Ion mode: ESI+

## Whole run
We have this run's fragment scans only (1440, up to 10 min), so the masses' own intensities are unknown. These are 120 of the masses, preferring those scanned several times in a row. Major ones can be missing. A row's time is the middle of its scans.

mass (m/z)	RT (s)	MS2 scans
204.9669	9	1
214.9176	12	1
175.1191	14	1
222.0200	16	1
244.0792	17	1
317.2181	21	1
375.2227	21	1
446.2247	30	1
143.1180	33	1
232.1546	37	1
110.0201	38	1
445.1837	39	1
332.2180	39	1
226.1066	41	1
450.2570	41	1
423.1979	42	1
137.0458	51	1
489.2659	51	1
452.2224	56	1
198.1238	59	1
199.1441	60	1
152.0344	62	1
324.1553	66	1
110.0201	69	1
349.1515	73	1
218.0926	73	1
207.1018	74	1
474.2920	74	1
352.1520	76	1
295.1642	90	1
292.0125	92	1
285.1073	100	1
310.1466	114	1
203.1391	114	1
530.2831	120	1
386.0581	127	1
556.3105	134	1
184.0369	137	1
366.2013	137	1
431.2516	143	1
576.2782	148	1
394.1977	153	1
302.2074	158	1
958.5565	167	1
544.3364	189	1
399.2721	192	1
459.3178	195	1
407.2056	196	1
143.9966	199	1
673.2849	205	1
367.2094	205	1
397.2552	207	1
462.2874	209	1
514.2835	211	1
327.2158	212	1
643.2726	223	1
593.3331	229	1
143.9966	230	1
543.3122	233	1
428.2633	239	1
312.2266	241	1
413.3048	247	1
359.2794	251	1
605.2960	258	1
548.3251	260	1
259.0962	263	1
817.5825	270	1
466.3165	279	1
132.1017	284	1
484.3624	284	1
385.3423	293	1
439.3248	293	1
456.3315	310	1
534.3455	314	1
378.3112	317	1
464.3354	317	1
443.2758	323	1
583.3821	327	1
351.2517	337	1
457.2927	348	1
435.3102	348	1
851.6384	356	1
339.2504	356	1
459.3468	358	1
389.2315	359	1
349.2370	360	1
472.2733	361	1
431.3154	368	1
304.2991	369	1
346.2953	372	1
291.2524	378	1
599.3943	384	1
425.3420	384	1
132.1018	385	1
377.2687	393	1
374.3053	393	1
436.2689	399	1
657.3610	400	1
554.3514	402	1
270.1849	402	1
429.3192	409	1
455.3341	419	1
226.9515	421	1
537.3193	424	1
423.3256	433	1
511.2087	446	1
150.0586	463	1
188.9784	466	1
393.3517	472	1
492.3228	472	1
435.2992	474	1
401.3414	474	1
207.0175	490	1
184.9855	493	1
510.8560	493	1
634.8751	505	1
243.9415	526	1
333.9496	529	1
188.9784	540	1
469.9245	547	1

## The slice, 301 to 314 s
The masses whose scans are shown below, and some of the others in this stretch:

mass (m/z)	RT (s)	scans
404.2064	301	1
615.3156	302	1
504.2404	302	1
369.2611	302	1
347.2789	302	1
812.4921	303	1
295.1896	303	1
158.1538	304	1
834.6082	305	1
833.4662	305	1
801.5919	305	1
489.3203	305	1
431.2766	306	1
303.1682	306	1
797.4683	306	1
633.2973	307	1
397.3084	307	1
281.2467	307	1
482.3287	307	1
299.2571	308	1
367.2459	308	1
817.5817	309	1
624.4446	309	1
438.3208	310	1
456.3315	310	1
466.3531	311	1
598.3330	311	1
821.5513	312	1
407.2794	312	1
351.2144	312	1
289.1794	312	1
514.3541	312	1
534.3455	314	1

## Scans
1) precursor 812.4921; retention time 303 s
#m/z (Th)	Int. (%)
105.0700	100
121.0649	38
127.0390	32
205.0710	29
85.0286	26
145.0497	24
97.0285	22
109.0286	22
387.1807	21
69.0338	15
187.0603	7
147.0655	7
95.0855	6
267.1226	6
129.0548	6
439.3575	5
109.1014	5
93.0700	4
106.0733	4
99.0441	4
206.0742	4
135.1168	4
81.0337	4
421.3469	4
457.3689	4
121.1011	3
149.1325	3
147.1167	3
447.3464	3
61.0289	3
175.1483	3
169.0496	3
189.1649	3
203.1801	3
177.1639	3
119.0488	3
Ion C43H71O14+, likely [M+H]+ of C43H70O14; structure open. What was isolated is the M+1 isotope of that ion. (p = 0.75)

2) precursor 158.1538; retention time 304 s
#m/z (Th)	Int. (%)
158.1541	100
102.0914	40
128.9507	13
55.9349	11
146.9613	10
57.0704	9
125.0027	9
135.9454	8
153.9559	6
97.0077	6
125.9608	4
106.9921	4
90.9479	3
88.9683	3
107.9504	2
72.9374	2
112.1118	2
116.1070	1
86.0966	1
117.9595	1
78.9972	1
Ion C9H20NO+, likely [M+H]+ of C9H19NO; structure open.

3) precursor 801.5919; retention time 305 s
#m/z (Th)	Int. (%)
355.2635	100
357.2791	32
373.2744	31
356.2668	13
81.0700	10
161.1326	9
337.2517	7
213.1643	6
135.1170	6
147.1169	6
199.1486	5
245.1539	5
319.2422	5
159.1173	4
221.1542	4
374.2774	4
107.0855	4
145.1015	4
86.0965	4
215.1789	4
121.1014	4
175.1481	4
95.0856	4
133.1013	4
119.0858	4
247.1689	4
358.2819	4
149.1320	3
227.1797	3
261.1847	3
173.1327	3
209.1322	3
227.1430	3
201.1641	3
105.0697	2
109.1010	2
Fragments with one fitting formula: 161.1326 C12H17+, 147.1169 C11H15+, 135.1170 C10H15+, 81.0700 C6H9+.

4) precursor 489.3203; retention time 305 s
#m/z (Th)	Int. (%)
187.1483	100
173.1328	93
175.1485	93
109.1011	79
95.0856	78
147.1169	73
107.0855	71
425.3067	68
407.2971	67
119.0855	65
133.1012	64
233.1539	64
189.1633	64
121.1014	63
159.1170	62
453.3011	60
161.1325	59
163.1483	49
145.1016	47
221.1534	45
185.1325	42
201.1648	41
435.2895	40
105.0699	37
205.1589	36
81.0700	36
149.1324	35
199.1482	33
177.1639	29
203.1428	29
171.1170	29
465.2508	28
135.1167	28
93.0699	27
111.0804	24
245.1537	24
Mass differences fit 2 H2O to 453.3011, 3 H2O to 435.2895. Fragments with one fitting formula: 173.1328 C13H17+, 147.1169 C11H15+, 109.1011 C8H13+, 107.0855 C8H11+, 95.0856 C7H11+.

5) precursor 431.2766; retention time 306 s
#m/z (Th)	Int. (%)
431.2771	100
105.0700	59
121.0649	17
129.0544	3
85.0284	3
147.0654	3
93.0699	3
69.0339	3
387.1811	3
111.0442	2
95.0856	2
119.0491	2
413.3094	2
[M+Na]+ of C24H40O5; a weak lead is cholic acid, CC(CCC(=O)O)C1CCC2C3C(O)CC4CC(O)CCC4(C)C3CC(O)C12C or something close to it. A better scan would help confirm this. (p = 0.56).
Possible structures for C24H40O5 [M+Na]+ (probability):
  cholic acid, CC(CCC(=O)O)C1CCC2C3C(O)CC4CC(O)CCC4(C)C3CC(O)C12C 9%
  Muricholic acid, CC(CCC(=O)O)C1CCC2C3C(O)C(O)C4CC(O)CCC4(C)C3CCC12C 7%
  6a,12a-Dihydroxylithocholic acid, CC(CCC(=O)O)C1CCC2C3CC(O)C4CC(O)CCC4(C)C3CC(O)C12C 6%
  3alpha,11beta,12beta-Trihydroxy-5beta-cholan-24-oic Acid, CC(CCC(=O)O)C1CCC2C3CCC4CC(O)CCC4(C)C3C(O)C(O)C12C 5%
  1,3,12-Trihydroxycholan-24-oic acid, CC(CCC(=O)O)C1CCC2C3CCC4CC(O)CC(O)C4(C)C3CC(O)C12C 4%
  none of these 69%

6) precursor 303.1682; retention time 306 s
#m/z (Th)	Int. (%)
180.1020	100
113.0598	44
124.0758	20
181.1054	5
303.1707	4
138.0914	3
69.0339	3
Fragments with one fitting formula: 124.0758 C7H10NO+, 113.0598 C6H9O2+.

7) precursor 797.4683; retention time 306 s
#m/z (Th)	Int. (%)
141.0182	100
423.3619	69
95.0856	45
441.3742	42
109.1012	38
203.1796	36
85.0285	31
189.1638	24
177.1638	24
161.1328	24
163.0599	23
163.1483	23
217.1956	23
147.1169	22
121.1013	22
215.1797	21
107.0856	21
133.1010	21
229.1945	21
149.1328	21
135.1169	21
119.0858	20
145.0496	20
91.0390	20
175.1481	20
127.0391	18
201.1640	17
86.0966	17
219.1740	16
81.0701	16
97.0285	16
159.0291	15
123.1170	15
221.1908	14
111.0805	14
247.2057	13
Fragments with one fitting formula: 163.1483 C12H19+, 161.1328 C12H17+, 109.1012 C8H13+, 95.0856 C7H11+, 85.0285 C4H5O2+.

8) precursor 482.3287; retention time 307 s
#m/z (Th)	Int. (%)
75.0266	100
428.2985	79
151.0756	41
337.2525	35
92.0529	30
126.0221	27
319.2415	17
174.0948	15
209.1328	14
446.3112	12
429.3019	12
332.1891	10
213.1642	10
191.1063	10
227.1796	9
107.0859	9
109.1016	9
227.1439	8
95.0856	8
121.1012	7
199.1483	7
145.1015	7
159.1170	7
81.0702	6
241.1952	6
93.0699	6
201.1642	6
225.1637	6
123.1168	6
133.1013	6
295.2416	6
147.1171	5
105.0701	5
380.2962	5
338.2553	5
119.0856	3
[M+H]+ of C27H47NO4S; a weak lead is CSCCNC(=O)CCC(C)C1CCC2C3C(O)CC4CC(O)CCC4(C)C3CC(O)C12C or something close to it. (p = 0.52). Class: Steroids and steroid derivatives.
Possible structures for C27H47NO4S [M+H]+ (probability):
  CSCCNC(=O)CCC(C)C1CCC2C3C(O)CC4CC(O)CCC4(C)C3CC(O)C12C 40%
  CSCCNC(=O)CCC(C)C1CCC2C3C(O)C(O)C4CC(O)CCC4(C)C3CCC12C 13%
  none of these 47%

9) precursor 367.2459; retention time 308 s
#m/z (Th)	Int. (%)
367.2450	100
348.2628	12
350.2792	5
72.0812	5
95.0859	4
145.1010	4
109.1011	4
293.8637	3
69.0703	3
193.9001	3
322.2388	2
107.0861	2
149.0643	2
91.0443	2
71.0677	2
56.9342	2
Fragments with one fitting formula: 145.1010 C11H13+, 109.1011 C8H13+, 95.0859 C7H11+, 72.0812 C4H10N+, 69.0703 C5H9+.

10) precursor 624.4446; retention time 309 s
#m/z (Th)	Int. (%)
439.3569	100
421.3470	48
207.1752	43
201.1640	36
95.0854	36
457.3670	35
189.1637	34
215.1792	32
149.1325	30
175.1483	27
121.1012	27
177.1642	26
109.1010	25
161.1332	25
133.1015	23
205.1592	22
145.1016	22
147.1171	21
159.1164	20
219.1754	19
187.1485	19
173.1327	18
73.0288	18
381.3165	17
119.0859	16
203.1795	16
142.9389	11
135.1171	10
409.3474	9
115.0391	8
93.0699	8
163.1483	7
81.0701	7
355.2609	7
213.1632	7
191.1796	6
Ion C35H62NO8+, likely [M+NH4]+ of C35H58O8; structure open. (p = 0.98). Class: Prenol lipids.
Possible structures for C35H58O8 [M+NH4]+ (probability):
  CC1(C)CC2C3=CCC4C5(C)CCC(O)C(C)(CO)C5CCC4(C)C3(C)CCC2(C)C(OC2OCC(O)C(O)C2O)C1O 13%
  CC1(C)CC2C3=CCC4C5(C)CCC(O)C(C)(CO)C5CCC4(C)C3(C)CCC2(C)C(O)C1OC1OCC(O)C(O)C1O 5%
  none of these 82%

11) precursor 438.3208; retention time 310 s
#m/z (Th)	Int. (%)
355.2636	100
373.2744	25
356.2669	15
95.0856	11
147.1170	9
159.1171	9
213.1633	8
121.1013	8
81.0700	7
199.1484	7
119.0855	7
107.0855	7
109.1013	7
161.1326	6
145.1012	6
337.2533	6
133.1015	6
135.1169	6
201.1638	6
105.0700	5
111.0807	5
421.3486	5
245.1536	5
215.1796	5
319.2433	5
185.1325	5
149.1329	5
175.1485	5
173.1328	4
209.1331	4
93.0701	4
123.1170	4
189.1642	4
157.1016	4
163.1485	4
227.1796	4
Tentative composition C25H44NO5+. (p = 0.59)

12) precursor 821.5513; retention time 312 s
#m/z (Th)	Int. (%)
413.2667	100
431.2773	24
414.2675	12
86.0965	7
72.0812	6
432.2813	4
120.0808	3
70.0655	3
Tentative composition C48H78NaO9+. A better scan would help confirm this. (p = 0.69).
Possible structures for C48H78O9 [M+Na]+ (probability):
  CC(CCC(=O)OC(=O)CCC(C)C1CCC2C3C(O)CC4CC(O)CCC4(C)C3CC(O)C12C)C1CCC2C3C(O)CC4CC(O)CCC4(C)C3CC(O)C12C 22%
  CC(CCC(=O)OC1CCC2(C)C(C1)CC(O)C1C2CC(O)C2(C)C(C(C)CCC(=O)O)CCC12)C1CCC2C3C(O)CC4CC(O)CCC4(C)C3CC(O)C12C 7%
  none of these 71%

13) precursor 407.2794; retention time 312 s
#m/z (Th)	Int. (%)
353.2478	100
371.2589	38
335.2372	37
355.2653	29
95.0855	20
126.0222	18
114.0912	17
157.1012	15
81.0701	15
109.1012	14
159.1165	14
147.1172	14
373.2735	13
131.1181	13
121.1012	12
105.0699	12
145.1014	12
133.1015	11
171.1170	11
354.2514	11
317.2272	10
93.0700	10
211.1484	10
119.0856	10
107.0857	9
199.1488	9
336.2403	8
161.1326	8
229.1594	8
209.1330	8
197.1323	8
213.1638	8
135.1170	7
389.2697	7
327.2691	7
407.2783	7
Ion C24H39O5+, likely [M+H]+ of C24H38O5; structure open. (p = 0.86). Class: Steroids and steroid derivatives.
Possible structures for C24H38O5 [M+H]+ (probability):
  3-Dehydrocholic acid, CC(CCC(=O)O)C1CCC2C3C(O)CC4CC(=O)CCC4(C)C3CC(O)C12C 18%
  6alpha,7alpha-Dihydroxy-3-oxo-5beta-cholan-24-oic Acid, CC(CCC(=O)O)C1CCC2C3C(O)C(O)C4CC(=O)CCC4(C)C3CCC12C 8%
  CC(CCC(=O)O)C1CCC2C3C(O)CC4CC(O)CCC4(C)C3C(=O)CC12C 4%
  CC(CCC(=O)O)C1CC(=O)C2C3CCC4CC(O)CCC4(C)C3CC(O)C12C 3%
  none of these 67%

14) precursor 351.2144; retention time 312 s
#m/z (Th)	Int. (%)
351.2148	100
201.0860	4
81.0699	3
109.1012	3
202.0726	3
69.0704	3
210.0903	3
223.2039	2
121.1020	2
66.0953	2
Ion formula C18H32NaO5+; adduct and structure open. Another ion of the same compound would help confirm this. (p = 0.92)

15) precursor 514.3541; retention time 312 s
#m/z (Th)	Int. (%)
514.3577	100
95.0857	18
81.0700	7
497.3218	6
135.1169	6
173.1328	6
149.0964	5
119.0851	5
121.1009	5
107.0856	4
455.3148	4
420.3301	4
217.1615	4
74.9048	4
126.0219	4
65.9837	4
Fragments with one fitting formula: 173.1328 C13H17+, 149.0964 C10H13O+, 135.1169 C10H15+, 95.0857 C7H11+, 81.0700 C6H9+.

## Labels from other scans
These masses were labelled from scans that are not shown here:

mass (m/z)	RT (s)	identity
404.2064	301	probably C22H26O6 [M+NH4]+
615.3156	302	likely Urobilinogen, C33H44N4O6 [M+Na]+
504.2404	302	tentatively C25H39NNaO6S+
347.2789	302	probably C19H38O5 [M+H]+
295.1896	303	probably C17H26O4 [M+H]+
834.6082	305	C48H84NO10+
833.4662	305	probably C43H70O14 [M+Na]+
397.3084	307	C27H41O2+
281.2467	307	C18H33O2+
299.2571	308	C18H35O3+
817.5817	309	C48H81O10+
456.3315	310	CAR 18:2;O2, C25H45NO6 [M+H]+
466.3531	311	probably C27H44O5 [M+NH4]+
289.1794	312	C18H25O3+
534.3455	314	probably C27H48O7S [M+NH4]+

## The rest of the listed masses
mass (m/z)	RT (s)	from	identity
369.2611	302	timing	probably [M+Na]+ of the molecule that gives 347.2789 (C19H38O5)
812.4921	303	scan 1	perhaps an isotope peak of C43H71O14+
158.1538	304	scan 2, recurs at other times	probably C9H19NO [M+H]+ (perhaps background, or a peak's tail)
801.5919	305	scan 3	not assigned
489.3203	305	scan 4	not assigned
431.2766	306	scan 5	tentatively cholic acid or an isomer, C24H40O5 [M+Na]+
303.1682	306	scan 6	not assigned
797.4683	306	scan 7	not assigned
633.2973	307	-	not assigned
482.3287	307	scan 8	tentatively CSCCNC(=O)CCC(C)C1CCC2C3C(O)CC4CC(O)CCC4(C)C3CC(O)C12C or an isomer, C27H47NO4S [M+H]+
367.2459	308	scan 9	not assigned
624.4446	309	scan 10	probably C35H58O8 [M+NH4]+
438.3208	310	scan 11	tentatively C25H44NO5+
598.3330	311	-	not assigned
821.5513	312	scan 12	tentatively C48H78NaO9+
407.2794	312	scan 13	probably C24H38O5 [M+H]+
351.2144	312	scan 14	probably C18H32NaO5+
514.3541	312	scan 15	not assigned

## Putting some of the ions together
- At 302 s, 2 masses probably come from one molecule, C19H38O5: 347.2789 [M+H]+ and 369.2611 [M+Na]+.